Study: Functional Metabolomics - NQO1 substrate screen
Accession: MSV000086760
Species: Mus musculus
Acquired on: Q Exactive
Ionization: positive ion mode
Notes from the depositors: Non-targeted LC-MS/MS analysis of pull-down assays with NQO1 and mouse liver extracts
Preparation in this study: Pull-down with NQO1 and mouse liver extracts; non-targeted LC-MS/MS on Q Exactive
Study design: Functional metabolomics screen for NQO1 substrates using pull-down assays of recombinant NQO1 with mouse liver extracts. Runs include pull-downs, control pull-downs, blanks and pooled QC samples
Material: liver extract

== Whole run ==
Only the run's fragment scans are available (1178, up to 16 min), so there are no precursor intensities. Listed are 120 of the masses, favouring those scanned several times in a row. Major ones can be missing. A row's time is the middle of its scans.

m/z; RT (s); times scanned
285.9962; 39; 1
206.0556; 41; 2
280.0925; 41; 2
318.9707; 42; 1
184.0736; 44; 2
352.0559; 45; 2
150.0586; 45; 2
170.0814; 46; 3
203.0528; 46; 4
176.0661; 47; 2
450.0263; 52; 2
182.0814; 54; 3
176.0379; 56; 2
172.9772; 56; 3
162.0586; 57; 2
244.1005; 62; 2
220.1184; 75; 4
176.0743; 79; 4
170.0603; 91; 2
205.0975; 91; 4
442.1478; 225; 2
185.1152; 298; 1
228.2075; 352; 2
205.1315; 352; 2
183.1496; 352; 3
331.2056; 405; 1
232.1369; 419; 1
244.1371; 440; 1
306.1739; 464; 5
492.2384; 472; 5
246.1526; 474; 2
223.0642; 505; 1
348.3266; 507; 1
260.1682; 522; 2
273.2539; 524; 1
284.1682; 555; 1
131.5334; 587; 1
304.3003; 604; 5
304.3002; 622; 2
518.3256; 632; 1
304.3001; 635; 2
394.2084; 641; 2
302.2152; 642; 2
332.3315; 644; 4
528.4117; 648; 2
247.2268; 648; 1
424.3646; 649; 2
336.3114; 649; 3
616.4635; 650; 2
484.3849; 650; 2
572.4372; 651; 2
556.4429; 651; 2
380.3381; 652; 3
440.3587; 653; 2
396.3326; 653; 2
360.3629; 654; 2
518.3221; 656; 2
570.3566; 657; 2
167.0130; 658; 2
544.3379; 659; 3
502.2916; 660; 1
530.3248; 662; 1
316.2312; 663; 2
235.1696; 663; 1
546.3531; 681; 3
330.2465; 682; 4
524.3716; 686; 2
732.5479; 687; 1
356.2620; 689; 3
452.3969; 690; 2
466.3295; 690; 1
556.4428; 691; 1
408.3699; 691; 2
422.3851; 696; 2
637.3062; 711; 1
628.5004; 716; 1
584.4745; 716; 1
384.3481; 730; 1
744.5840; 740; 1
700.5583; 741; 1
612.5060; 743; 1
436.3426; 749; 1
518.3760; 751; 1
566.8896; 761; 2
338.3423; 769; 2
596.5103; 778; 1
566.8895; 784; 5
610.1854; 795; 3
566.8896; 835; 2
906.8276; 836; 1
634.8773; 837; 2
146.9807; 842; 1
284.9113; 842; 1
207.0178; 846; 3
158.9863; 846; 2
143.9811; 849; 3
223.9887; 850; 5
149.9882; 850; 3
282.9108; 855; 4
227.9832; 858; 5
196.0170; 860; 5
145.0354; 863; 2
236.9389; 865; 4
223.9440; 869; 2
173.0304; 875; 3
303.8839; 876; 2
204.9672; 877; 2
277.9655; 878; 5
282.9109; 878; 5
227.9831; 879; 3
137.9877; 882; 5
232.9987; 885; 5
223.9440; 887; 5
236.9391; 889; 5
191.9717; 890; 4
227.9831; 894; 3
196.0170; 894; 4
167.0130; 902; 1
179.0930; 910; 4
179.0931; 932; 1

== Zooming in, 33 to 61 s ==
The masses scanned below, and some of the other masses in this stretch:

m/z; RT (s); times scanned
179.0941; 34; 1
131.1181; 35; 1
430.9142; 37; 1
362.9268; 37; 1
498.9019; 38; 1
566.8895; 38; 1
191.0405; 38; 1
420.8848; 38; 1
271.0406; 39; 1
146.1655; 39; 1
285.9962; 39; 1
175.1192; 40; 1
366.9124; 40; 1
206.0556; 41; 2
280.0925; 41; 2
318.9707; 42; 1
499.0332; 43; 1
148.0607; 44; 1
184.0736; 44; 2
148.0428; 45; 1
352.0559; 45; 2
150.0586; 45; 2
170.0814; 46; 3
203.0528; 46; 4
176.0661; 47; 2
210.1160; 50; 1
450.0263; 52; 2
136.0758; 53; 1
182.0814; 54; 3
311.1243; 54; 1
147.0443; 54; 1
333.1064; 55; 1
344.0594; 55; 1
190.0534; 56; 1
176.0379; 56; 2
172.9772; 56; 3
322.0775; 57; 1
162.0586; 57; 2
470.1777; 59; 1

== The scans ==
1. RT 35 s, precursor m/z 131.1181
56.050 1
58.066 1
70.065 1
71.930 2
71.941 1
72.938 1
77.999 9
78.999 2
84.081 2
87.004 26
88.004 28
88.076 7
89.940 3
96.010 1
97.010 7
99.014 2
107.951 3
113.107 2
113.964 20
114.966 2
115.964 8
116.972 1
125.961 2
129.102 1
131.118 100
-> Tentative composition C6H15N2O+.

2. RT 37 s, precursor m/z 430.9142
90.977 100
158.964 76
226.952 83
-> Reads as salt cluster ion.

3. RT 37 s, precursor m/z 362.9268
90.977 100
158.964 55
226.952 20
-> Reads as salt cluster ion.

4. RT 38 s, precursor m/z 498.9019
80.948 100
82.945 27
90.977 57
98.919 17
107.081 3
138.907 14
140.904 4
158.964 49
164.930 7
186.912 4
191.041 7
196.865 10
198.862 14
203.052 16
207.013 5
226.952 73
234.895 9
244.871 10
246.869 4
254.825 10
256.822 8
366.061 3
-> Reads as salt cluster ion.

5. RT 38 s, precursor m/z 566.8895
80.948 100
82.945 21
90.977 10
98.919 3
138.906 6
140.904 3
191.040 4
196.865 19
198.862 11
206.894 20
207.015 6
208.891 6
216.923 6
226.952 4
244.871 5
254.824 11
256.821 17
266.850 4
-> Reads as salt cluster ion.

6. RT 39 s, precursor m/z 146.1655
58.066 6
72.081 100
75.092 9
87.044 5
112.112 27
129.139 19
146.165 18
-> [M+H]+ of spermidine (C7H19N3); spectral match. NCCCCNCCCN.
Annotated peaks: 58.066 C3H8N+ (C4H12N2 lost) | 72.081 C4H10N+ (piece *CCCCN) | 75.092 C3H11N2+ (C4H9N lost) | 129.139 C7H17N2+ (NH3 lost) | 146.165 C7H20N3+ precursor

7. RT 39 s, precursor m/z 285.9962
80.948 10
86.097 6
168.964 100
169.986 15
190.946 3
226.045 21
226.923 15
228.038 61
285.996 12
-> Precursor loses C3H9N to 226.923. No confident formula. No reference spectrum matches.

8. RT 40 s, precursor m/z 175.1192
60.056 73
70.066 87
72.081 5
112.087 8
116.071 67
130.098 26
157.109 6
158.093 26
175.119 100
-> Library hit: Arginine; C6H14N4O2; [M+H]+; C(=N)(N)NCCCC(N)C(=O)O. Stereochemistry is not determined.
Annotated peaks: 70.066 C4H8N+ | 72.081 C4H10N+ | 112.087 C5H10N3+ (CH5NO2 lost) | 116.071 C5H10NO2+ (piece *CCCC(N)C(=O)O) | 130.098 C5H12N3O+ (CH3NO lost) | 157.109 C6H13N4O+ (H2O lost) | 158.093 C6H12N3O2+ (NH3 lost) | 175.119 C6H15N4O2+ precursor

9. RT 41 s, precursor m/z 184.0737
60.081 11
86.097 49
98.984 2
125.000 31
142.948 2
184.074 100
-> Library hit: Phosphocholine; C5H15NO4P; [M]+; C[N+](C)(C)CCOP(=O)(O)O.
Annotated peaks: 60.081 C3H10N+ protonated trimethylamine | 86.097 C5H12N+ (H3PO4 lost) | 98.984 H4O4P+ (C5H11N lost) | 125.000 C2H6O4P+ (C3H9N lost) | 184.074 C5H15NO4P+ precursor

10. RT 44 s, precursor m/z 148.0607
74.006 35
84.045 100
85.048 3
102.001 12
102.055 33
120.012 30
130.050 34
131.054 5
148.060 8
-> Likely glutamic acid, NC(CCC(=O)O)C(=O)O (C5H9NO4, [M+H]+).
Annotated peaks: 84.045 C4H6NO+ (CH2O2 + H2O lost) | 102.055 C4H8NO2+ (CH2O2 lost) | 130.050 C5H8NO3+ (H2O lost) | 148.060 C5H10NO4+ precursor
Candidates for C5H9NO4 [M+H]+, with the chance of each: glutamic acid, NC(CCC(=O)O)C(=O)O: 0.81 | 2-hydroxyglutaramic acid, NC(=O)CCC(O)C(=O)O: 0.04 | not listed: 0.15

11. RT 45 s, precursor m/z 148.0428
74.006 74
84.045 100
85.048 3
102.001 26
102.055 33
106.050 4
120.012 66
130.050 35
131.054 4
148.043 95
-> Tentative composition C5H10NO2S+.
Annotated peaks: 74.006 C2H4NS+ (C3H6O2 lost) | 84.045 C4H6NO+ (CH4OS lost) | 102.001 C3H4NOS+ (C2H6O lost) | 102.055 C4H8NO2+ (CH2S lost) | 120.012 C3H6NO2S+ (C2H4 lost) | 148.043 C5H10NO2S+ precursor

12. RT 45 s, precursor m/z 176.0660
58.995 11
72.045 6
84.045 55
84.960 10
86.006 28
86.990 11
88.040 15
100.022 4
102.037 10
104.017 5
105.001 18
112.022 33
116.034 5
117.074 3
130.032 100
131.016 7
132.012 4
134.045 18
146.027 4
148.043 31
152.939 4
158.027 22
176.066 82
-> No confident formula. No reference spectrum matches.

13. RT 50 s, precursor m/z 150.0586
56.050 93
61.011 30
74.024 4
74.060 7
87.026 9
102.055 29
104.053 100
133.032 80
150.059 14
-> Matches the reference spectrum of Methionine. Formula C5H11NO2S, ion [M+H]+, structure CSCCC(N)C(=O)O. Regioisomers cannot be ruled out by MS2.
Annotated peaks: 56.050 C3H6N+ (C2H6O2S lost) | 61.011 C2H5S+ (C3H7NO2 lost) | 74.024 C2H4NO2+ (C3H8S lost) | 74.060 C3H8NO+ (C2H4OS lost) | 87.026 C4H7S+ (CH5NO2 lost) | 102.055 C4H8NO2+ (CH4S lost) | 104.053 C4H10NS+ (CH2O2 lost) | 133.032 C5H9O2S+ (NH3 lost) | 150.059 C5H12NO2S+ precursor

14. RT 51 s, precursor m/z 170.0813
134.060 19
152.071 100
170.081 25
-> [M+H]+ of C8H11NO3: pyridoxine, Cc1ncc(CO)c(CO)c1O. Class: Pyridines and derivatives.
Annotated peaks: 134.060 C8H8NO+ (2 H2O lost) | 152.071 C8H10NO2+ (H2O lost) | 170.081 C8H12NO3+ precursor
Candidates for C8H11NO3 [M+H]+, with the chance of each: pyridoxine, Cc1ncc(CO)c(CO)c1O: 0.91 | not listed: 0.09

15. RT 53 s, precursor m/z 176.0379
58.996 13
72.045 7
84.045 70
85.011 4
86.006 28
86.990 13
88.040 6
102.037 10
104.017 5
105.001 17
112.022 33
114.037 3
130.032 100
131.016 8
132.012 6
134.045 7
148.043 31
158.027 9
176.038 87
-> Ion formula C6H10NO3S+; adduct and structure open.
Annotated peaks: 58.996 C2H3S+ | 72.045 C3H6NO+ | 84.045 C4H6NO+ (C2H4O2S lost) | 86.006 C3H4NS+ (C3H6O3 lost) | 86.990 C3H3OS+ (C3H7NO2 lost) | 88.040 C3H6NO2+ (C3H4OS lost) | 102.037 C4H8NS+ (C2H2O3 lost) | 104.017 C3H6NOS+ (C3H4O2 lost) | 105.001 C3H5O2S+ (C3H5NO lost) | 112.022 C5H6NS+ (CH2O2 + H2O lost) | 130.032 C5H8NOS+ (CH2O2 lost) | 131.016 C5H7O2S+ (CH3NO lost) | 132.012 C4H6NO2S+ (C2H4O lost) | 148.043 C5H10NO2S+ (CO lost) | 158.027 C6H8NO2S+ (H2O lost) | 176.038 C6H10NO3S+ precursor
Candidates, with the chance of each: 2-acetyl-1,3-thiazolidine-4-carboxylic acid, CC(=O)C1NC(C(=O)O)CS1 as [M+H]+: 0.35 | 2-(1,2-dihydroxyethyl)-1,3-thiazolidine-4-carboxylic acid, O=C(O)C1CSC(C(O)CO)N1 as [M+H-H2O]+: 0.04 | O=CCC1NC(C(=O)O)CS1 as [M+H]+ (in silico): 0.03 | not listed: 0.58

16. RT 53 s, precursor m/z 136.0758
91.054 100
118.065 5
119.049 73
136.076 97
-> Ion formula C8H10NO+; adduct and structure open. Possibly formed in the source.
Annotated peaks: 91.054 C7H7+ (CH3NO lost) | 118.065 C8H8N+ (H2O lost) | 119.049 C8H7O+ (NH3 lost) | 136.076 C8H10NO+ precursor

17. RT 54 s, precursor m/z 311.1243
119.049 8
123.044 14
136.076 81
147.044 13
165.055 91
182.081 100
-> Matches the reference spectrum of Glutamyltyrosine. Formula C14H18N2O6, ion [M+H]+, structure NC(CCC(=O)NC(Cc1ccc(O)cc1)C(=O)O)C(=O)O.
Annotated peaks: 119.049 C8H7O+ | 123.044 C7H7O2+ | 136.076 C8H10NO+ tyrosine immonium | 147.044 C9H7O2+ | 165.055 C9H9O3+ (piece *C(Cc1ccc(O)cc1)C(=O)O) | 182.081 C9H12NO3+ (piece *NC(Cc1ccc(O)cc1)C(=O)O)

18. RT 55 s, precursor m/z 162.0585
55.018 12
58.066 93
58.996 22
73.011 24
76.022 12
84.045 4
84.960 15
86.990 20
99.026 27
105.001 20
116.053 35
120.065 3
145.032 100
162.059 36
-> Ion formula C6H12NO2S+; adduct and structure open.
Annotated peaks: 55.018 C3H3O+ | 58.066 C3H8N+ | 58.996 C2H3S+ | 73.011 C3H5S+ (C3H7NO2 lost) | 76.022 C2H6NS+ (C4H6O2 lost) | 84.045 C4H6NO+ (C2H6OS lost) | 86.990 C3H3OS+ (C3H9NO lost) | 99.026 C5H7S+ (CH5NO2 lost) | 105.001 C3H5O2S+ (C3H7N lost) | 116.053 C5H10NS+ (CH2O2 lost) | 145.032 C6H9O2S+ (NH3 lost) | 162.059 C6H12NO2S+ precursor

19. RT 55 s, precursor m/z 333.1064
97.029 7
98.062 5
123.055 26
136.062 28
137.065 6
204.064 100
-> Elutes with scan 17, and the two masses fit one molecule, C14H18N2O6, as [M+H]+ there and [M+Na]+ here. Likely Glutamyltyrosine, NC(CCC(=O)NC(Cc1ccc(O)cc1)C(=O)O)C(=O)O (C14H18N2O6, [M+Na]+). Another ion of the same compound would help confirm this.
Annotated peaks: 97.029 C5H5O2+ | 123.055 C6H7N2O+ | 204.064 C9H11NNaO3+

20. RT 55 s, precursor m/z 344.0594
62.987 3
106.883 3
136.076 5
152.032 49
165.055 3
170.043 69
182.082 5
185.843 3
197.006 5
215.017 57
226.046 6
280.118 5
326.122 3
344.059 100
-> Ion C11H15NNaO10+, likely [M+Na]+ of C11H15NO10; structure open. Class: Carboxylic acids and derivatives.
Annotated peaks: 136.076 C8H10NO+ | 152.032 C5H7NNaO3+ | 165.055 C9H9O3+ | 170.043 C5H9NNaO4+ | 182.082 C9H12NO3+ | 197.006 C6H6NaO6+ | 215.017 C6H8NaO7+ | 344.059 C11H15NNaO10+ precursor
Candidates for C11H15NO10 [M+Na]+, with the chance of each: O=C(O)CCC(NC(=O)CC(O)(CC(=O)O)C(=O)O)C(=O)O: 0.16 | O=C(O)CCC(NC(=O)C(O)(CC(=O)O)CC(=O)O)C(=O)O: 0.05 | NC(CCC(=O)OC(CC(=O)O)(CC(=O)O)C(=O)O)C(=O)O: 0.05 | NC(CCC(=O)O)C(=O)OC(CC(=O)O)(CC(=O)O)C(=O)O: 0.04 | not listed: 0.70

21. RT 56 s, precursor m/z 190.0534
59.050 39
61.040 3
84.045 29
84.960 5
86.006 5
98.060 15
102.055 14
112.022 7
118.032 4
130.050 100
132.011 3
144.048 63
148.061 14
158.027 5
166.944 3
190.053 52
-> Ion formula C7H12NO3S+; adduct and structure open.
Annotated peaks: 59.050 C3H7O+ | 84.045 C4H6NO+ | 86.006 C3H4NS+ | 98.060 C5H8NO+ (C2H4O2S lost) | 102.055 C4H8NO2+ (C3H4OS lost) | 112.022 C5H6NS+ (C2H6O3 lost) | 118.032 C4H8NOS+ (C3H4O2 lost) | 130.050 C5H8NO3+ (C2H4S lost) | 144.048 C6H10NOS+ (CH2O2 lost) | 158.027 C6H8NO2S+ (CH4O lost) | 190.053 C7H12NO3S+ precursor
Candidates for C7H11NO3S [M+H]+, with the chance of each: COC(C)C1=NC(C(=O)O)CS1 (in silico): 0.16 | not listed: 0.84

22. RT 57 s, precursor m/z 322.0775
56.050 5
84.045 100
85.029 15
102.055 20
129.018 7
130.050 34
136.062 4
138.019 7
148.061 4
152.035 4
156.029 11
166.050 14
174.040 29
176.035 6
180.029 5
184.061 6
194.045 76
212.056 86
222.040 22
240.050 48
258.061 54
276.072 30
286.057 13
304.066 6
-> Appears at about the same time as scan 20, and together they fit one molecule, C11H15NO10, as [M+Na]+ there and [M+H]+ here. The ion is then C11H16NO10+.
Annotated peaks: 56.050 C3H6N+ | 84.045 C4H6NO+ | 85.029 C4H5O2+ | 102.055 C4H8NO2+ | 129.018 C5H5O4+ | 130.050 C5H8NO3+ | 138.019 C6H4NO3+ | 152.035 C7H6NO3+ | 156.029 C6H6NO4+ | 166.050 C8H8NO3+ | 174.040 C6H8NO5+ | 176.035 C9H6NO3+ | 180.029 C8H6NO4+ | 184.061 C8H10NO4+ | 194.045 C9H8NO4+ | 212.056 C9H10NO5+ | 222.040 C10H8NO5+ | 240.050 C10H10NO6+ | 258.061 C10H12NO7+ (CH2O2 + H2O lost) | 276.072 C10H14NO8+ (CH2O2 lost) | 286.057 C11H12NO8+ (2 H2O lost) | 304.066 C11H14NO9+ (H2O lost)

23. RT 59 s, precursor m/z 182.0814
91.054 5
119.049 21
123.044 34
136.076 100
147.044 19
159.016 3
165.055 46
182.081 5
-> Tyrosine, C9H11NO3, [M+H]+, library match (level 2). SMILES NC(Cc1ccc(O)cc1)C(=O)O.
Annotated peaks: 91.054 C7H7+ (C2H5NO3 lost) | 119.049 C8H7O+ (CH5NO2 lost) | 123.044 C7H7O2+ (C2H5NO lost) | 136.076 C8H10NO+ (CH2O2 lost) | 147.044 C9H7O2+ (H2O + NH3 lost) | 165.055 C9H9O3+ (NH3 lost) | 182.081 C9H12NO3+ precursor

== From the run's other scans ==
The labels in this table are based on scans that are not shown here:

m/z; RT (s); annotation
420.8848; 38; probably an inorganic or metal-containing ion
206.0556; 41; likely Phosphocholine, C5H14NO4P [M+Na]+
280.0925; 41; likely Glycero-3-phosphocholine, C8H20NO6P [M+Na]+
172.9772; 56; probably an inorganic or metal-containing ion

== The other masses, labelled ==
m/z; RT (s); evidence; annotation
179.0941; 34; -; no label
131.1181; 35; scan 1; tentatively C6H15N2O+
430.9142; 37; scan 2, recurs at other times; probably a salt cluster ion (perhaps background, or a peak's tail)
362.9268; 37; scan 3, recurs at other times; probably a salt cluster ion (perhaps background, or a peak's tail)
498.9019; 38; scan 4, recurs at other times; probably a salt cluster ion (perhaps background, or a peak's tail)
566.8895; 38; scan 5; probably a salt cluster ion
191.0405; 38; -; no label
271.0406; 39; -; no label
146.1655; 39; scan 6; putatively spermidine, C7H19N3 [M+H]+
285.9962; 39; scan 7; no label
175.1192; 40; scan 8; putatively Arginine, C6H14N4O2 [M+H]+
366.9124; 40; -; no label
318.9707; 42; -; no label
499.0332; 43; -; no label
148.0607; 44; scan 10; likely glutamic acid, C5H9NO4 [M+H]+
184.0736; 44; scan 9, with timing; putatively Phosphocholine, C5H15NO4P [M]+, though it may just be [M+H]+ of the molecule that gives 206.0556 (likely Phosphocholine)
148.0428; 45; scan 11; tentatively C5H10NO2S+
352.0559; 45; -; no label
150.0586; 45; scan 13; putatively Methionine, C5H11NO2S [M+H]+
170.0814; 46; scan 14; pyridoxine, C8H11NO3 [M+H]+
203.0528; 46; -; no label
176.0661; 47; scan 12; no label
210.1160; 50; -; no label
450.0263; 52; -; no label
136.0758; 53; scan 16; C8H10NO+
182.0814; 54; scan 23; putatively Tyrosine, C9H11NO3 [M+H]+
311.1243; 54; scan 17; putatively Glutamyltyrosine, C14H18N2O6 [M+H]+
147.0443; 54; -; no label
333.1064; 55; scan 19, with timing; probably [M+Na]+ of the molecule that gives 311.1243 (putatively Glutamyltyrosine)
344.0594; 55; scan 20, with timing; probably [M+Na]+ of the molecule that gives 322.0775 (C11H15NO10)
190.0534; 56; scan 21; C7H12NO3S+
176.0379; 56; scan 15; C6H10NO3S+
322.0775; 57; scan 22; probably C11H15NO10 [M+H]+
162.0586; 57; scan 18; C6H12NO2S+
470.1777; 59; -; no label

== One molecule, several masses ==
- At 54 s, 2 masses probably come from one molecule, putatively Glutamyltyrosine (C14H18N2O6): 311.1243 [M+H]+ and 333.1064 [M+Na]+.
- At 57 s, 2 masses probably come from one molecule, C11H15NO10: 322.0775 [M+H]+ and 344.0594 [M+Na]+.